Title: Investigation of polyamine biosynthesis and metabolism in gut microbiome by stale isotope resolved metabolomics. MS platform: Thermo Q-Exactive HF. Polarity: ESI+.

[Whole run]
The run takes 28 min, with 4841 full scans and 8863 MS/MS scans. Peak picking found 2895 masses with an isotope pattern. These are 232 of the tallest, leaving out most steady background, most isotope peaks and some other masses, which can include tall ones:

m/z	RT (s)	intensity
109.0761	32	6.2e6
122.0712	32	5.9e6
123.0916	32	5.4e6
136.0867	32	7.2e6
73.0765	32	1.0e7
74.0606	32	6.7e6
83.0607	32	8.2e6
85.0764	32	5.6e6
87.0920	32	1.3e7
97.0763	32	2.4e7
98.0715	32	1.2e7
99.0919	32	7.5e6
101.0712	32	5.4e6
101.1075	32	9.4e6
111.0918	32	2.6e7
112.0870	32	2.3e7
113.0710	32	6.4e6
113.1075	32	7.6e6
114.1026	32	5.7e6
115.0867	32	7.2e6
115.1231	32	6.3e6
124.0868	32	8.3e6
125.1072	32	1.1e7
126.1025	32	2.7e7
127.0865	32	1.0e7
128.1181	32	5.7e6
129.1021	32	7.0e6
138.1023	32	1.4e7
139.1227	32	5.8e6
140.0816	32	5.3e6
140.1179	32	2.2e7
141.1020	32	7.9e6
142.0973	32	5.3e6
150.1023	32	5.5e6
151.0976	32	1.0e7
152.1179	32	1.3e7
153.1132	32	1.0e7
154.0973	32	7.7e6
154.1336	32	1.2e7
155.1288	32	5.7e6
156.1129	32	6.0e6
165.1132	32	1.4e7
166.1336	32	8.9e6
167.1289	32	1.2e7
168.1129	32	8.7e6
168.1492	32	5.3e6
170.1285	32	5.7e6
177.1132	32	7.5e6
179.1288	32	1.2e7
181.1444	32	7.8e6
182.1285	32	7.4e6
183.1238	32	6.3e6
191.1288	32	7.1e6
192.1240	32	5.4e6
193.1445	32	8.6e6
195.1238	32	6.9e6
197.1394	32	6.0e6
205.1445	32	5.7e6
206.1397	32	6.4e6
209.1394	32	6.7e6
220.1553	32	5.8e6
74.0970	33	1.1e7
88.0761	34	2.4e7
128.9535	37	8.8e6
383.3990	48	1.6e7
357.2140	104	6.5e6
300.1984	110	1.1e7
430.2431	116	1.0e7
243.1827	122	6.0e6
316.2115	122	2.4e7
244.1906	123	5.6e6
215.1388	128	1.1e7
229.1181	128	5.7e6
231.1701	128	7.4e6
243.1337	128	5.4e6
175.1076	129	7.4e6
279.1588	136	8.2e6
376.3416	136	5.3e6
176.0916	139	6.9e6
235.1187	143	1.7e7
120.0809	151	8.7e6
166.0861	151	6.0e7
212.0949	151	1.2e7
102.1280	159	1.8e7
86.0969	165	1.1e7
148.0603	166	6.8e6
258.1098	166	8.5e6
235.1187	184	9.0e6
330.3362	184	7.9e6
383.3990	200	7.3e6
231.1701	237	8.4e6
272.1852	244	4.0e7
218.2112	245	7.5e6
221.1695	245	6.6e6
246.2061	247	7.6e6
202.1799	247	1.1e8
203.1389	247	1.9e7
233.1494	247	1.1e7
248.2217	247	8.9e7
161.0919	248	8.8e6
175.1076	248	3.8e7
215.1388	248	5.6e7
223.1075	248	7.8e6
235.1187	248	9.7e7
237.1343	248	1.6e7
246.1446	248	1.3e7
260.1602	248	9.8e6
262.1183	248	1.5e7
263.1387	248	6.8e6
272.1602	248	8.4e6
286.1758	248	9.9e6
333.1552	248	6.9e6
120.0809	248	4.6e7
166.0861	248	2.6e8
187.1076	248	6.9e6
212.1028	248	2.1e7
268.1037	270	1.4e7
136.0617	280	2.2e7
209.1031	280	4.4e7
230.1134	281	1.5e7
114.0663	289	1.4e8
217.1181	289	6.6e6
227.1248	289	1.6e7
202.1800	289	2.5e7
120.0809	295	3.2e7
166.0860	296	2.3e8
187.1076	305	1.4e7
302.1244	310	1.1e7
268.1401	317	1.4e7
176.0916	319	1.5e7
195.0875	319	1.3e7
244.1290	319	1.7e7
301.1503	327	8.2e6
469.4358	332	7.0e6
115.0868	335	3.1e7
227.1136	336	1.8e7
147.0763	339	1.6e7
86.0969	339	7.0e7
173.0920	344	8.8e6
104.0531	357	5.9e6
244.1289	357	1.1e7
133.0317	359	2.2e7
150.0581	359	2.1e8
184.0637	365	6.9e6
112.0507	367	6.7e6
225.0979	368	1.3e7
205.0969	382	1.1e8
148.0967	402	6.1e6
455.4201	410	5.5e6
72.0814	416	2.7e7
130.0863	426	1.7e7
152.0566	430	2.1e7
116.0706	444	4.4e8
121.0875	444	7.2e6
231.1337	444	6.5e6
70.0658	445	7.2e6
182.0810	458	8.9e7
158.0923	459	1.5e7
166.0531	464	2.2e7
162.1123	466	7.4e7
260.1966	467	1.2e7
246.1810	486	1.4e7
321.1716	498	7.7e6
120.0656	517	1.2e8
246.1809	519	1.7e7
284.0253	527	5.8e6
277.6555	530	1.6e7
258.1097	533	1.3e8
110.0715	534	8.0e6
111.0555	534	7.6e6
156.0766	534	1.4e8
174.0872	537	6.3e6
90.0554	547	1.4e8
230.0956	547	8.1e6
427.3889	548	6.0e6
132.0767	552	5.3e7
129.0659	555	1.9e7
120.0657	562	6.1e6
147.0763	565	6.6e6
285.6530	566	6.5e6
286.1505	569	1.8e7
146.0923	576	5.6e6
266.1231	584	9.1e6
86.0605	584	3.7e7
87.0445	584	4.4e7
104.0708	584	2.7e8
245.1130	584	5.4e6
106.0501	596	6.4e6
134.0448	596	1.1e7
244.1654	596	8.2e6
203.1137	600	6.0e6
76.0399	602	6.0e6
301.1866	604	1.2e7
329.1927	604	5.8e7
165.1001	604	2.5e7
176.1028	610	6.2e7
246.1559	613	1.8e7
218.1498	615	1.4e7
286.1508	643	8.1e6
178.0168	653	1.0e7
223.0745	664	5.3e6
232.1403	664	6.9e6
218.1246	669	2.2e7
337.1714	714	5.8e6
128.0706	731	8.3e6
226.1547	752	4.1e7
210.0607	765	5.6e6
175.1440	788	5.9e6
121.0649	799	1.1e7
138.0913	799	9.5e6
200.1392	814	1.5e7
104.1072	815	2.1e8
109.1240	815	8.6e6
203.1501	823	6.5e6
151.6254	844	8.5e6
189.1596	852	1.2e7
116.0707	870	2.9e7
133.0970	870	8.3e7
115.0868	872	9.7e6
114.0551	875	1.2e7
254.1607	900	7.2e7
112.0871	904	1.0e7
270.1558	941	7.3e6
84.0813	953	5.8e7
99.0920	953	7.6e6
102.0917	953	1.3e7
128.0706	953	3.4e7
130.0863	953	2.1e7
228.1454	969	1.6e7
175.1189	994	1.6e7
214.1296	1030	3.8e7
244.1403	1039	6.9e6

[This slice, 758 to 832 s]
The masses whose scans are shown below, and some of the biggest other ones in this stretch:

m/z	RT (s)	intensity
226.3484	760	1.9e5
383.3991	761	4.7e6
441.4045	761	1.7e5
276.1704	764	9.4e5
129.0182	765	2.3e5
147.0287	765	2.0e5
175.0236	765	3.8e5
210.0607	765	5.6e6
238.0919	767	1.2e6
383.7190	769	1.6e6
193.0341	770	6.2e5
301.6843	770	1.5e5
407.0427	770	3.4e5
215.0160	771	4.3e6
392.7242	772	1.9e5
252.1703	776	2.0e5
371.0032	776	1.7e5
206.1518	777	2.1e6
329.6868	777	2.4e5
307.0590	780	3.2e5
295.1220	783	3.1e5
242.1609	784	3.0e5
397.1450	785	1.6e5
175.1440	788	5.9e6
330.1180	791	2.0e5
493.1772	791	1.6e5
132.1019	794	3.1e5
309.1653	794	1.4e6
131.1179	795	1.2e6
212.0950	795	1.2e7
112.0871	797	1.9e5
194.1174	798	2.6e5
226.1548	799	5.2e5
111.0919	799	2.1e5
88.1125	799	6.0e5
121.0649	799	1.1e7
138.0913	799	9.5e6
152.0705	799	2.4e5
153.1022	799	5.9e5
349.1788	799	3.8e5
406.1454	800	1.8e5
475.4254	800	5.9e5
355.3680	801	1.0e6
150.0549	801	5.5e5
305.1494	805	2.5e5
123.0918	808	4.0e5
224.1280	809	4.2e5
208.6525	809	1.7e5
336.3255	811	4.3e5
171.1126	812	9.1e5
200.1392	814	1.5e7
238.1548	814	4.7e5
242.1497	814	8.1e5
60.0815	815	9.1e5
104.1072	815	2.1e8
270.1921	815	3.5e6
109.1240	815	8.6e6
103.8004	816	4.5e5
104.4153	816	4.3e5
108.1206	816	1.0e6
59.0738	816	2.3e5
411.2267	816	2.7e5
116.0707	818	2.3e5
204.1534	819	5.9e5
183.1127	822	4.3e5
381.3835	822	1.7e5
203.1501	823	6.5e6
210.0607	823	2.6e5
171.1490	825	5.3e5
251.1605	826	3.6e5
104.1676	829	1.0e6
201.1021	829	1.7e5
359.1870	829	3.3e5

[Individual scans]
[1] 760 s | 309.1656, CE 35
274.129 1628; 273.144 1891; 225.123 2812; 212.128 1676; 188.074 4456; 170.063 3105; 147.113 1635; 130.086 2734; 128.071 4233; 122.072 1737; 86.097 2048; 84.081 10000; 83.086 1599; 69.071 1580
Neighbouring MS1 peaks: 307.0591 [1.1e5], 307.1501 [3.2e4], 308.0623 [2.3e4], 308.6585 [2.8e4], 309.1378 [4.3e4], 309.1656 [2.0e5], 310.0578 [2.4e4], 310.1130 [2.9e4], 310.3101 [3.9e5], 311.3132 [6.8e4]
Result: Likely formula C12H24N2O7 ([M+H]+, ion C12H25N2O7+). Confidence 0.95.
Ranked candidates for C12H24N2O7 [M+H]+: fructosyl-lysine, NC(CCCCNCC(=O)C(O)C(O)C(O)CO)C(=O)O: 0.35; NCCCCC(NCC(=O)C(O)C(O)C(O)CO)C(=O)O: 0.06; something else: 0.59
Peaks: 69.071 C5H9+; 83.086 C6H11+; 84.081 C5H10N+; 86.097 C5H12N+; 128.071 C6H10NO2+; 130.086 C6H12NO2+; 147.113 C6H15N2O2+; 212.128 C11H18NO3+; 225.123 C11H17N2O3+; 273.144 C12H21N2O5+ loss of 2 H2O; 274.129 C12H20NO6+ loss of H2O + NH3

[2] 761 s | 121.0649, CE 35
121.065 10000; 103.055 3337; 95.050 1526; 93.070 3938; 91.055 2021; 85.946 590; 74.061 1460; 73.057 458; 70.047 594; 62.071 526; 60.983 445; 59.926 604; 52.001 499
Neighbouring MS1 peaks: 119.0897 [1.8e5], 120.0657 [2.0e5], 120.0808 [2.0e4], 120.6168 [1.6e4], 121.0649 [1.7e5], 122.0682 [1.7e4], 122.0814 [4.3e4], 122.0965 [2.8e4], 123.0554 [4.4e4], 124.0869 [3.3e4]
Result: Composition C8H9O+; not identified further. Confidence 1.00.
Peaks: 91.055 C7H7+ loss of CH2O; 93.070 C7H9+ loss of CO; 95.050 C6H7O+ loss of C2H2; 103.055 C8H7+ loss of H2O; 121.065 C8H9O+ precursor

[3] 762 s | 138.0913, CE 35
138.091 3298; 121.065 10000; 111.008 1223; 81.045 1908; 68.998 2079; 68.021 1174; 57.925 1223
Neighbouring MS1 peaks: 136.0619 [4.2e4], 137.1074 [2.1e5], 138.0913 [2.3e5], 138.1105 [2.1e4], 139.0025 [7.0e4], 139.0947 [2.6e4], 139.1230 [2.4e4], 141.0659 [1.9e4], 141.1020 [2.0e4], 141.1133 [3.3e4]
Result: Composition C8H12NO+; not identified further. Confidence 0.99.
Peaks: 121.065 C8H9O+ loss of NH3; 138.091 C8H12NO+ precursor

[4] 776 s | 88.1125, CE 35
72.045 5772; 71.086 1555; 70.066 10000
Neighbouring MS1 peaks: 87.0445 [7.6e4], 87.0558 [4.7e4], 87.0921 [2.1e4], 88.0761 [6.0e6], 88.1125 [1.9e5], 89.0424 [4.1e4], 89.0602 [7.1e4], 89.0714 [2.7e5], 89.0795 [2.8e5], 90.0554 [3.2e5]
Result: Tentative composition C5H14N+. The spectrum may be mixed.

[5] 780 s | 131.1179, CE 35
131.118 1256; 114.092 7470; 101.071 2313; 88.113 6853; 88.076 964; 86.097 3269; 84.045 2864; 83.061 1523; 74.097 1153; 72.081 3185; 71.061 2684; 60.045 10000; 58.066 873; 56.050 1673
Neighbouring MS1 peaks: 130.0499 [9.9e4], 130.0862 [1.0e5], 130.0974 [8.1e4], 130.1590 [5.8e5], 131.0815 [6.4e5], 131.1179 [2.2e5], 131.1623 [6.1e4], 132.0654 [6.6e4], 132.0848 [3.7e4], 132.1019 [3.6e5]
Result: Likely formula C6H14N2O ([M+H]+, ion C6H15N2O+). Confidence 0.98.
Ranked candidates for C6H14N2O [M+H]+: N-acetylputrescine, CC(=O)NCCCCN: 0.27; something else: 0.73
Peaks: 56.050 C3H6N+ loss of C3H9NO; 58.066 C3H8N+ loss of C3H7NO; 60.045 C2H6NO+ loss of C4H9N; 71.061 C3H7N2+ loss of C3H8O; 72.081 C4H10N+ loss of C2H5NO; 74.097 C4H12N+ loss of C2H3NO; 83.061 C4H7N2+; 86.097 C5H12N+ loss of CH3NO; 88.076 C4H10NO+ loss of C2H5N; 88.113 C5H14N+ loss of HNCO; 101.071 C4H9N2O+ loss of C2H6; 114.092 C6H12NO+ loss of NH3; 131.118 C6H15N2O+ precursor

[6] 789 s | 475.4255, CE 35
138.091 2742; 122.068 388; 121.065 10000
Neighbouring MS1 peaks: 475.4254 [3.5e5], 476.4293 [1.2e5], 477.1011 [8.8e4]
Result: Likely formula C30H51NO2 ([M+NH4]+, ion C30H55N2O2+). Confidence 0.84.
Peaks: 121.065 C8H9O+; 138.091 C8H12NO+

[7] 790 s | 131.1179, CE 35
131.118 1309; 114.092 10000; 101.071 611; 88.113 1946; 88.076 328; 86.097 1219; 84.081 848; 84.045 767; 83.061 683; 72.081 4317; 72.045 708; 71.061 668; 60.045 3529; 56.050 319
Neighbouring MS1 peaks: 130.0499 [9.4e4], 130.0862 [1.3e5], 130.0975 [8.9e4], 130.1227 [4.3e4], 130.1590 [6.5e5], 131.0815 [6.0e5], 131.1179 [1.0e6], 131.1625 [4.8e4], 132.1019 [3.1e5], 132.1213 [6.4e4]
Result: Likely formula C6H14N2O ([M+H]+, ion C6H15N2O+). Confidence 0.94. Class: Carboxylic acids and derivatives.
Ranked candidates for C6H14N2O [M+H]+: N-(1-aminobutyl)acetamide, CCCC(N)NC(C)=O: 0.11; something else: 0.89
Peaks: 60.045 C2H6NO+ loss of C4H9N; 71.061 C3H7N2+ loss of C3H8O; 72.045 C3H6NO+ loss of C3H9N; 72.081 C4H10N+ loss of C2H5NO; 83.061 C4H7N2+; 84.081 C5H10N+ loss of CH5NO; 86.097 C5H12N+ loss of CH3NO; 88.113 C5H14N+ loss of HNCO; 101.071 C4H9N2O+ loss of C2H6; 114.092 C6H12NO+ loss of NH3; 131.118 C6H15N2O+ precursor

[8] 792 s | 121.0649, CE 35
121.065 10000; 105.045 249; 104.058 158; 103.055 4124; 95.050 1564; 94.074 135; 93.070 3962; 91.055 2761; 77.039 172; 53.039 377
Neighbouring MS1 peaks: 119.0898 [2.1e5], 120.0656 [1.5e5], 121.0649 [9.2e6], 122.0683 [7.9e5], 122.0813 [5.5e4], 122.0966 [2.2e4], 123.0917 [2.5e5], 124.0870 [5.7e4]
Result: This mass peaks at the same time as that of scan 3, whose fragments include this mass, so it may be a piece formed before the scan. Going by this scan only: Composition C8H9O+; not identified further. Confidence 1.00.
Peaks: 53.039 C4H5+ loss of C4H4O; 77.039 C6H5+ loss of C2H4O; 91.055 C7H7+ loss of CH2O; 93.070 C7H9+ loss of CO; 95.050 C6H7O+ loss of C2H2; 103.055 C8H7+ loss of H2O; 121.065 C8H9O+ precursor

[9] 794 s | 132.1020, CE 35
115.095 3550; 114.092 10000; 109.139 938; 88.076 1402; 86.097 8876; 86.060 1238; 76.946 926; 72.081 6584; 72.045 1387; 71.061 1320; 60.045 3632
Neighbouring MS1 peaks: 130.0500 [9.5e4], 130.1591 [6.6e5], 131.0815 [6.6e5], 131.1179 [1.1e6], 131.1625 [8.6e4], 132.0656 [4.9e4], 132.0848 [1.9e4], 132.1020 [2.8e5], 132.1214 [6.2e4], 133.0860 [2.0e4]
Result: Likely formula C6H13NO2 ([M+H]+, ion C6H14NO2+). Confidence 0.92.
Peaks: 60.045 C2H6NO+ loss of C4H8O; 72.045 C3H6NO+ loss of C3H8O; 72.081 C4H10N+ loss of C2H4O2; 86.060 C4H8NO+ loss of C2H6O; 86.097 C5H12N+ loss of CH2O2; 88.076 C4H10NO+ loss of C2H4O; 114.092 C6H12NO+ loss of H2O

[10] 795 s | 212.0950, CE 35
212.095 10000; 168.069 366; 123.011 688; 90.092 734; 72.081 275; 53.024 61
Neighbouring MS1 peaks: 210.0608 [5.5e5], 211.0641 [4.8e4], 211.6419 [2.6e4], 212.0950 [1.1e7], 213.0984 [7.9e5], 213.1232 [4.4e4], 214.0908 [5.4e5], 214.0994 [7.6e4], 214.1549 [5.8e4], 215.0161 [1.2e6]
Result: Composition C7H18NO4S+; not identified further. Confidence 1.00. Class: Organic sulfonic acids and derivatives.
Peaks: 72.081 C4H10N+; 90.092 C4H12NO+; 123.011 C3H7O3S+ loss of C4H11NO; 168.069 C5H14NO3S+ loss of C2H4O; 212.095 C7H18NO4S+ precursor

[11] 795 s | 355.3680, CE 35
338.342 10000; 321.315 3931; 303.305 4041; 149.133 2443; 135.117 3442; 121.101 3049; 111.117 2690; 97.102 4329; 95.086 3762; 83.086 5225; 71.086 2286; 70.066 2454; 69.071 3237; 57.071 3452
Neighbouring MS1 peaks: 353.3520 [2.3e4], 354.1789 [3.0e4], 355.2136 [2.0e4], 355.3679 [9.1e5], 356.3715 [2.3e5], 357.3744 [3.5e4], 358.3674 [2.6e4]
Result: A weak lead: FA 22:1 amide, C22H43NO, [M+NH4]+. Confidence 0.83.
Peaks: 57.071 C4H9+; 69.071 C5H9+; 70.066 C4H8N+; 71.086 C5H11+; 83.086 C6H11+; 95.086 C7H11+; 97.102 C7H13+; 111.117 C8H15+; 121.101 C9H13+; 135.117 C10H15+; 149.133 C11H17+; 338.342 C22H44NO+ loss of NH3

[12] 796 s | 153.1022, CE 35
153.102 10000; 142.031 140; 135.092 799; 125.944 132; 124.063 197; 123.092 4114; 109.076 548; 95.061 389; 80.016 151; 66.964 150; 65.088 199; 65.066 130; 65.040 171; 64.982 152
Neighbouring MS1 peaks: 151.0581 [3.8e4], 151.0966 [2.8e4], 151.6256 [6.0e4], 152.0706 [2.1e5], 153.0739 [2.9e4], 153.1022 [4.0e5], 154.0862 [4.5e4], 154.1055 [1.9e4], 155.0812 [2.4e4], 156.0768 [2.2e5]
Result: Composition C8H13N2O+; not identified further. Confidence 1.00.
Peaks: 65.040 C5H5+ loss of C3H8N2O; 95.061 C5H7N2+ loss of C3H6O; 109.076 C6H9N2+ loss of C2H4O; 123.092 C7H11N2+ loss of CH2O; 135.092 C8H11N2+ loss of H2O; 153.102 C8H13N2O+ precursor

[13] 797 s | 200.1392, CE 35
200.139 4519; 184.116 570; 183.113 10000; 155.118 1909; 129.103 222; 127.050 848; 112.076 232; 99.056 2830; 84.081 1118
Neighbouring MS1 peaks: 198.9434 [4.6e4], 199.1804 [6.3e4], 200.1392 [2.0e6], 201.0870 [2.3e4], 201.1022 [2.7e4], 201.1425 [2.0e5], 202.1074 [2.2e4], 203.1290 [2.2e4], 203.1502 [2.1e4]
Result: Composition C9H18N3O2+; not identified further. Confidence 1.00.
Ranked candidates for C9H17N3O2 [M+H]+: 3-(4-aminobutyl)-6-methylpiperazine-2,5-dione, CC1NC(=O)C(CCCCN)NC1=O: 0.42; something else: 0.58
Peaks: 84.081 C5H10N+; 99.056 C4H7N2O+; 127.050 C5H7N2O2+ loss of C4H11N; 155.118 C8H15N2O+ loss of CH3NO; 183.113 C9H15N2O2+ loss of NH3; 200.139 C9H18N3O2+ precursor

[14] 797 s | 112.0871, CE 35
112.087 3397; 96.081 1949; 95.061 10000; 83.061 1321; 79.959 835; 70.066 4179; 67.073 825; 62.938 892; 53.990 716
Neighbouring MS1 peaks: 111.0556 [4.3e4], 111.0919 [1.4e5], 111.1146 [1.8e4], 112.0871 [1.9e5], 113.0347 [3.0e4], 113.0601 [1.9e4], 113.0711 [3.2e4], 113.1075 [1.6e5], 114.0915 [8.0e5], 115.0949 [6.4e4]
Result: Likely formula C5H9N3 ([M+H]+, ion C5H10N3+). Confidence 0.97.
Ranked candidates for C5H9N3 [M+H]+: Histamine, NCCc1c[nH]cn1: 0.40; something else: 0.60
Peaks: 70.066 C4H8N+ loss of CH2N2; 83.061 C4H7N2+ loss of CH3N; 95.061 C5H7N2+ loss of NH3; 112.087 C5H10N3+ precursor

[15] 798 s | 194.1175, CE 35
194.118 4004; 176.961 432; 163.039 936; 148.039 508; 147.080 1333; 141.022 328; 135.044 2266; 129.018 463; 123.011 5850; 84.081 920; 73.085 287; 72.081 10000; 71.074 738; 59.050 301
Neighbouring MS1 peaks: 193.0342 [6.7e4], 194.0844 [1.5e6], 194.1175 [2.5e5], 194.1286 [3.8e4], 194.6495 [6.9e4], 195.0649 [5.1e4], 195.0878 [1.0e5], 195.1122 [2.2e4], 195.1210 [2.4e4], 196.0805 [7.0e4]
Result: Composition C11H16NO2+; not identified further. Confidence 1.00.
Peaks: 72.081 C4H10N+; 84.081 C5H10N+; 135.044 C8H7O2+ loss of C3H9N; 147.080 C10H11O+ loss of CH5NO; 194.118 C11H16NO2+ precursor

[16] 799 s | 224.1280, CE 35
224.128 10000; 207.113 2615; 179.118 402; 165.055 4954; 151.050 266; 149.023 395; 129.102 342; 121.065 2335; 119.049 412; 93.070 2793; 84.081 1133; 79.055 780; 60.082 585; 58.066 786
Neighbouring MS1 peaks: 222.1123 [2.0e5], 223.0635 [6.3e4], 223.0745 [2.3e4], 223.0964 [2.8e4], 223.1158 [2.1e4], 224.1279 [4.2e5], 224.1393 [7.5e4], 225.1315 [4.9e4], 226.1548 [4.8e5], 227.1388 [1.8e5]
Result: Composition C12H18NO3+; not identified further. Confidence 1.00.
Peaks: 58.066 C3H8N+; 60.082 C3H10N+; 79.055 C6H7+; 84.081 C5H10N+; 93.070 C7H9+; 119.049 C8H7O+; 121.065 C8H9O+; 165.055 C9H9O3+ loss of C3H9N; 224.128 C12H18NO3+ precursor

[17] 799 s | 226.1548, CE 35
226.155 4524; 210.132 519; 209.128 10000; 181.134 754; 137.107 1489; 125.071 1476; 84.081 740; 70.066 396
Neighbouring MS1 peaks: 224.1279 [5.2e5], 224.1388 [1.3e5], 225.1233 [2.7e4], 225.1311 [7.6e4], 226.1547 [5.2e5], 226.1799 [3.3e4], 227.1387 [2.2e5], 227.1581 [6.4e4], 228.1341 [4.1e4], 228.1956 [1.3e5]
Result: Likely formula C11H19N3O2 ([M+H]+, ion C11H20N3O2+). Confidence 0.97. Class: Carboxylic acids and derivatives.
Ranked candidates for C11H19N3O2 [M+H]+: NCCCCC1NC(=O)C2CCCN2C1=O: 0.40; something else: 0.60
Peaks: 84.081 C5H10N+; 125.071 C6H9N2O+; 137.107 C8H13N2+ loss of C3H7NO2; 181.134 C10H17N2O+ loss of CH3NO; 209.128 C11H17N2O2+ loss of NH3; 226.155 C11H20N3O2+ precursor

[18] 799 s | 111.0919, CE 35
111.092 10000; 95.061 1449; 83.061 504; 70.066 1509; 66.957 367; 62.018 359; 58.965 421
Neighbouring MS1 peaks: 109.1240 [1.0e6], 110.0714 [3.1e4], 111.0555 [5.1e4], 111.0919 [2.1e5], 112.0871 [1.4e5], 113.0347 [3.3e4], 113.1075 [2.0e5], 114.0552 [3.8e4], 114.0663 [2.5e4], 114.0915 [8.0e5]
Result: Composition C6H11N2+; not identified further. Confidence 0.99.
Peaks: 70.066 C4H8N+ loss of C2H3N; 83.061 C4H7N2+ loss of C2H4; 95.061 C5H7N2+ loss of CH4; 111.092 C6H11N2+ precursor

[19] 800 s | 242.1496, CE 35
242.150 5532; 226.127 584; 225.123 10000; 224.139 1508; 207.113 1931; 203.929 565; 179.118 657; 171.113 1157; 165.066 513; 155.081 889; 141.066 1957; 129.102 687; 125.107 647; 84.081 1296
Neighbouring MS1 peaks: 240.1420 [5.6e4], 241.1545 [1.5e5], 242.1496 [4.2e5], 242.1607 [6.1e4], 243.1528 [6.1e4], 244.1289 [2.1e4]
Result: Likely formula C11H19N3O3 ([M+H]+, ion C11H20N3O3+). Confidence 0.74. Class: Carboxylic acids and derivatives.
Ranked candidates for C11H19N3O3 [M+H]+: CC(C)CC1NC(=O)C(CCC(N)=O)NC1=O: 0.14; NCCCCC1NC(=O)C2CC(O)CN2C1=O (in silico): 0.13; something else: 0.73
Peaks: 84.081 C5H10N+; 125.107 C7H13N2+; 129.102 C6H13N2O+; 141.066 C6H9N2O2+; 155.081 C7H11N2O2+ loss of C4H9NO; 165.066 C8H9N2O2+; 171.113 C8H15N2O2+ loss of C3H5NO; 179.118 C10H15N2O+ loss of CH5NO2; 207.113 C11H15N2O2+ loss of H2O + NH3; 224.139 C11H18N3O2+ loss of H2O; 225.123 C11H17N2O3+ loss of NH3; 242.150 C11H20N3O3+ precursor

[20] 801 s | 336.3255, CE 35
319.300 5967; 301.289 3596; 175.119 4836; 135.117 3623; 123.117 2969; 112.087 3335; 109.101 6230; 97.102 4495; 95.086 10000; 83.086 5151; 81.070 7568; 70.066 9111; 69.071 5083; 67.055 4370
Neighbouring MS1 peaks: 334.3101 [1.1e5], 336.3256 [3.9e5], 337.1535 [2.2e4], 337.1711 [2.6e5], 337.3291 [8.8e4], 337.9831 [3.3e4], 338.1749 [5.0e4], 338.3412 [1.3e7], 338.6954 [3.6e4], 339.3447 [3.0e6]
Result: Composition C22H42NO+; not identified further. Confidence 0.94.
Peaks: 67.055 C5H7+; 69.071 C5H9+; 70.066 C4H8N+; 81.070 C6H9+; 83.086 C6H11+; 95.086 C7H11+; 97.102 C7H13+; 109.101 C8H13+; 123.117 C9H15+; 135.117 C10H15+; 301.289 C22H37+ loss of H2O + NH3; 319.300 C22H39O+ loss of NH3

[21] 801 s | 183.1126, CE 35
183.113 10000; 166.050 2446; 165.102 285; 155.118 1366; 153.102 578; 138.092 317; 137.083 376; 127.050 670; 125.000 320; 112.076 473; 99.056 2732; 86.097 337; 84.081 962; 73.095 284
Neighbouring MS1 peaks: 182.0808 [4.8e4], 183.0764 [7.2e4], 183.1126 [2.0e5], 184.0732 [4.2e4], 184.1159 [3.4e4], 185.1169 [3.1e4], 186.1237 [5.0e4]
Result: Composition C9H15N2O2+; not identified further. May be an in-source fragment. Confidence 0.96.
Peaks: 84.081 C5H10N+ loss of C4H5NO2; 86.097 C5H12N+ loss of C4H3NO2; 99.056 C4H7N2O+ loss of C5H8O; 112.076 C6H10NO+ loss of C3H5NO; 127.050 C5H7N2O2+ loss of C4H8; 137.083 C8H11NO+•; 138.092 C8H12NO+ loss of CH3NO; 153.102 C8H13N2O+ loss of CH2O; 155.118 C8H15N2O+ loss of CO; 165.102 C9H13N2O+ loss of H2O; 183.113 C9H15N2O2+ precursor

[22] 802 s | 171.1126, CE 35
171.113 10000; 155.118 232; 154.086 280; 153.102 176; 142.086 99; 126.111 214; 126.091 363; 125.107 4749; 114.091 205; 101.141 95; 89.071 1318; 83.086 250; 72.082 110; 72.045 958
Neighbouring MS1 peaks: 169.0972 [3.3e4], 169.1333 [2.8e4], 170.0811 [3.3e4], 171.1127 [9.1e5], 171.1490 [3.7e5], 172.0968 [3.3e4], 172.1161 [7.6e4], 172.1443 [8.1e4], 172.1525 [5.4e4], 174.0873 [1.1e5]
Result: Composition C8H15N2O2+; not identified further. Confidence 0.99.
Peaks: 72.045 C3H6NO+ loss of C5H9NO; 83.086 C6H11+ loss of C2H4N2O2; 89.071 C3H9N2O+ loss of C5H6O; 114.091 C6H12NO+ loss of C2H3NO; 125.107 C7H13N2+ loss of CH2O2; 126.091 C7H12NO+ loss of CH3NO; 154.086 C8H12NO2+ loss of NH3; 171.113 C8H15N2O2+ precursor

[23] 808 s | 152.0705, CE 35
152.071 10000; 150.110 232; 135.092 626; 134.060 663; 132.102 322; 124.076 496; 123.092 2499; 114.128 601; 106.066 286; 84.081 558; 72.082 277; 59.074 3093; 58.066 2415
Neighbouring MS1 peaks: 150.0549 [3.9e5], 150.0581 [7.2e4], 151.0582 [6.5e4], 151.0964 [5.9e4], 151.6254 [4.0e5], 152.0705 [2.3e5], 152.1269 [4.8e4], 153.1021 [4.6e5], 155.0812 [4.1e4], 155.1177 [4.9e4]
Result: Likely formula C8H9NO2 ([M+H]+, ion C8H10NO2+). The spectrum may be mixed.

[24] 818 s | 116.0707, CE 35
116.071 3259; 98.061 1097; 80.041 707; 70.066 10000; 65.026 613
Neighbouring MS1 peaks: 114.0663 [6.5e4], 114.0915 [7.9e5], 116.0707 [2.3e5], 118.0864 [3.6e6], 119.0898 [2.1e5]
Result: Likely formula C5H9NO2 ([M+H]+, ion C5H10NO2+). Confidence 0.79.
Peaks: 70.066 C4H8N+ loss of CH2O2; 98.061 C5H8NO+ loss of H2O; 116.071 C5H10NO2+ precursor

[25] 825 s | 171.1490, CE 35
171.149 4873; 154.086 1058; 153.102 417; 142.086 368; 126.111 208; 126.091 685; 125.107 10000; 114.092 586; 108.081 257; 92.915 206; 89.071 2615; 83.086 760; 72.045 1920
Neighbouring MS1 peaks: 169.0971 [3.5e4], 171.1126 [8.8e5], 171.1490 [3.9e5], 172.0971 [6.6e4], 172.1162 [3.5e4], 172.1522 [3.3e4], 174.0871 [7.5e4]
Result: Likely formula C9H18N2O ([M+H]+, ion C9H19N2O+). Confidence 0.81. The spectrum may be mixed.
Peaks: 72.045 C3H6NO+ loss of C6H13N; 83.086 C6H11+ loss of C3H8N2O; 89.071 C3H9N2O+ loss of C6H10; 114.092 C6H12NO+ loss of C3H7N; 125.107 C7H13N2+ loss of C2H6O; 126.091 C7H12NO+ loss of C2H7N; 171.149 C9H19N2O+ precursor

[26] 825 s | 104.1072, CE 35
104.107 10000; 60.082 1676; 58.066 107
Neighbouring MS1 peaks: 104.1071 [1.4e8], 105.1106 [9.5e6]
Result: Tentative composition C5H14NO+. Confidence 0.70.
Peaks: 58.066 C3H8N+ loss of C2H6O; 60.082 C3H10N+ loss of C2H4O; 104.107 C5H14NO+ precursor

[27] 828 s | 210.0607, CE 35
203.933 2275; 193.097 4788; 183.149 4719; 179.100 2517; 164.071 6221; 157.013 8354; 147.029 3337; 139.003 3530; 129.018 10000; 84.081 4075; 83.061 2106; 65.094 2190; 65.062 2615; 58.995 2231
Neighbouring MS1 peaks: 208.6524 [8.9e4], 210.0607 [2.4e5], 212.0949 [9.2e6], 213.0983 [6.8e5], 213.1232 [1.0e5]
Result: Composition C6H12NO7+; not identified further.

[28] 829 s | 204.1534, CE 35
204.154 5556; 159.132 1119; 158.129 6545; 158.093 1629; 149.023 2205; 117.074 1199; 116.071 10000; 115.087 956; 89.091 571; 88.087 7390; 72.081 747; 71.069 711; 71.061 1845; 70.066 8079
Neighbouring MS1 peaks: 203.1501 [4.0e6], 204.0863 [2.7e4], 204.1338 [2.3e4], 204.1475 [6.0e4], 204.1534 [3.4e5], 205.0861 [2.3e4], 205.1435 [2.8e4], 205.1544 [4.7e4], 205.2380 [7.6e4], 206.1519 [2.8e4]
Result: [M+H]+ of C8H18N4O2; a weak lead is Symmetric dimethylarginine, CN=C(NC)NCCCC(N)C(=O)O or something close to it. Confidence 0.65. Class: Carboxylic acids and derivatives. What was isolated is the M+1 isotope of that ion.

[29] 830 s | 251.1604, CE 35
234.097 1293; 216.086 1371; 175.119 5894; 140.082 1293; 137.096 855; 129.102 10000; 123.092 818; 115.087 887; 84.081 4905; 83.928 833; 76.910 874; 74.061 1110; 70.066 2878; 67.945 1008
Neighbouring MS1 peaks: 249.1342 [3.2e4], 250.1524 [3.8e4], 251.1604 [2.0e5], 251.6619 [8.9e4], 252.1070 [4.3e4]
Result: Small ions: 140.082 C6H10N3O+, 129.102 C6H13N2O+, 115.087 C5H11N2O+, 84.081 C5H10N+, 74.061 C3H8NO+, 70.066 C4H8N+. Commonly read as 84.081 (lysine or pipecolate immonium), 70.066 (proline immonium), though other structures fit.

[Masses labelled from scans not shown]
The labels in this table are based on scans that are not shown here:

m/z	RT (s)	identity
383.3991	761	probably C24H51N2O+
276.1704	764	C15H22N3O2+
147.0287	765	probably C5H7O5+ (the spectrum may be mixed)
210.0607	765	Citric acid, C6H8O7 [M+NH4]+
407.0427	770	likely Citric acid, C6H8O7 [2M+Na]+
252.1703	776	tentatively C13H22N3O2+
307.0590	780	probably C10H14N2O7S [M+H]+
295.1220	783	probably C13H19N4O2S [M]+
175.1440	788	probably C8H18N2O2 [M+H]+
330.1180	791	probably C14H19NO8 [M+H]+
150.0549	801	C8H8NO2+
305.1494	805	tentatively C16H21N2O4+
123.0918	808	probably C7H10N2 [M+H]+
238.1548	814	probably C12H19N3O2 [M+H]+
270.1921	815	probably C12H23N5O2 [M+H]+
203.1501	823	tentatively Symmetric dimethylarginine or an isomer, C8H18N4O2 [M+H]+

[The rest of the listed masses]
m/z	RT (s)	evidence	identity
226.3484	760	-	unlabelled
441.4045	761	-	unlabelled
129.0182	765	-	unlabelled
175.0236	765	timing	probably [M+H-H2O]+ of the molecule that gives 210.0607 (Citric acid)
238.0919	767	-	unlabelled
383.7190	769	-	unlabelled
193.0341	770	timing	probably [M+H]+ of the molecule that gives 210.0607 (Citric acid)
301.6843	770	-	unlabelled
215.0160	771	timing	probably [M+Na]+ of the molecule that gives 407.0427 (likely Citric acid)
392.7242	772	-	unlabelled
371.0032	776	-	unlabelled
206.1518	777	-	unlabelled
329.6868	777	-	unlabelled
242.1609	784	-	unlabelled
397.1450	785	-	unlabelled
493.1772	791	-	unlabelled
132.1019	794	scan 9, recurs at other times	probably C6H13NO2 [M+H]+ (perhaps background, or a peak's tail)
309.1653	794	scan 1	probably C12H24N2O7 [M+H]+
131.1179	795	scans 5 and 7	probably C6H14N2O [M+H]+
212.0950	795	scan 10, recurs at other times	C7H18NO4S+ (perhaps background, or a peak's tail)
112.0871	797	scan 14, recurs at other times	probably C5H9N3 [M+H]+ (perhaps background, or a peak's tail)
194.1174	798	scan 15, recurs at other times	C11H16NO2+ (perhaps background, or a peak's tail)
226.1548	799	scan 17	probably C11H19N3O2 [M+H]+
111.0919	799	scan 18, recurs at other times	C6H11N2+ (perhaps background, or a peak's tail)
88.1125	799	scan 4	tentatively C5H14N+ (the spectrum may be mixed)
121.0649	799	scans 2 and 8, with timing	C8H9O+, probably an in-source fragment of the molecule that gives 138.0913 (C8H12NO+)
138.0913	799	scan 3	C8H12NO+
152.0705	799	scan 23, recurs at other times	probably C8H9NO2 [M+H]+ (the spectrum may be mixed) (perhaps background, or a peak's tail)
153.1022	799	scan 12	C8H13N2O+
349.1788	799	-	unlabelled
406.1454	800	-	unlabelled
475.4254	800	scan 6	probably C30H51NO2 [M+NH4]+
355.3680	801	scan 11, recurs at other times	tentatively FA 22:1 amide, C22H43NO [M+NH4]+, usually a lab contaminant (perhaps background, or a peak's tail)
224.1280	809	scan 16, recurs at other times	C12H18NO3+ (perhaps background, or a peak's tail)
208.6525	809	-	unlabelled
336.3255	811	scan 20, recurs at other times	C22H42NO+ (perhaps background, or a peak's tail)
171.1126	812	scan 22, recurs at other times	C8H15N2O2+ (perhaps background, or a peak's tail)
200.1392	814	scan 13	C9H18N3O2+
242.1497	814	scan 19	probably C11H19N3O3 [M+H]+
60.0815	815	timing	probably an in-source fragment of the molecule that gives 104.1072 (tentatively C5H14NO+)
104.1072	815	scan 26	tentatively C5H14NO+
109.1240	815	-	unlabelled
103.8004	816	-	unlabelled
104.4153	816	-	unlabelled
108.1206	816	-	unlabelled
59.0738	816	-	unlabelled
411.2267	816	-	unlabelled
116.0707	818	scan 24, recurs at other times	probably C5H9NO2 [M+H]+ (perhaps background, or a peak's tail)
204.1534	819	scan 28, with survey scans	probably an isotope peak of 203.1501
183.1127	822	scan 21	C9H15N2O2+
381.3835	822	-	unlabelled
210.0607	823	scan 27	probably C6H12NO7+
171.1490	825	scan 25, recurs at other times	probably C9H18N2O [M+H]+ (the spectrum may be mixed) (perhaps background, or a peak's tail)
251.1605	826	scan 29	unlabelled
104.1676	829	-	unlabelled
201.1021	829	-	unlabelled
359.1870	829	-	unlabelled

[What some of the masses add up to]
- At 765 s, 3 masses probably come from one molecule, Citric acid (C6H8O7): 210.0607 [M+NH4]+, 193.0341 [M+H]+ and 175.0236 [M+H-H2O]+.
- At 770 s, 2 masses probably come from one molecule, likely Citric acid (C6H8O7): 407.0427 [2M+Na]+ and 215.0160 [M+Na]+.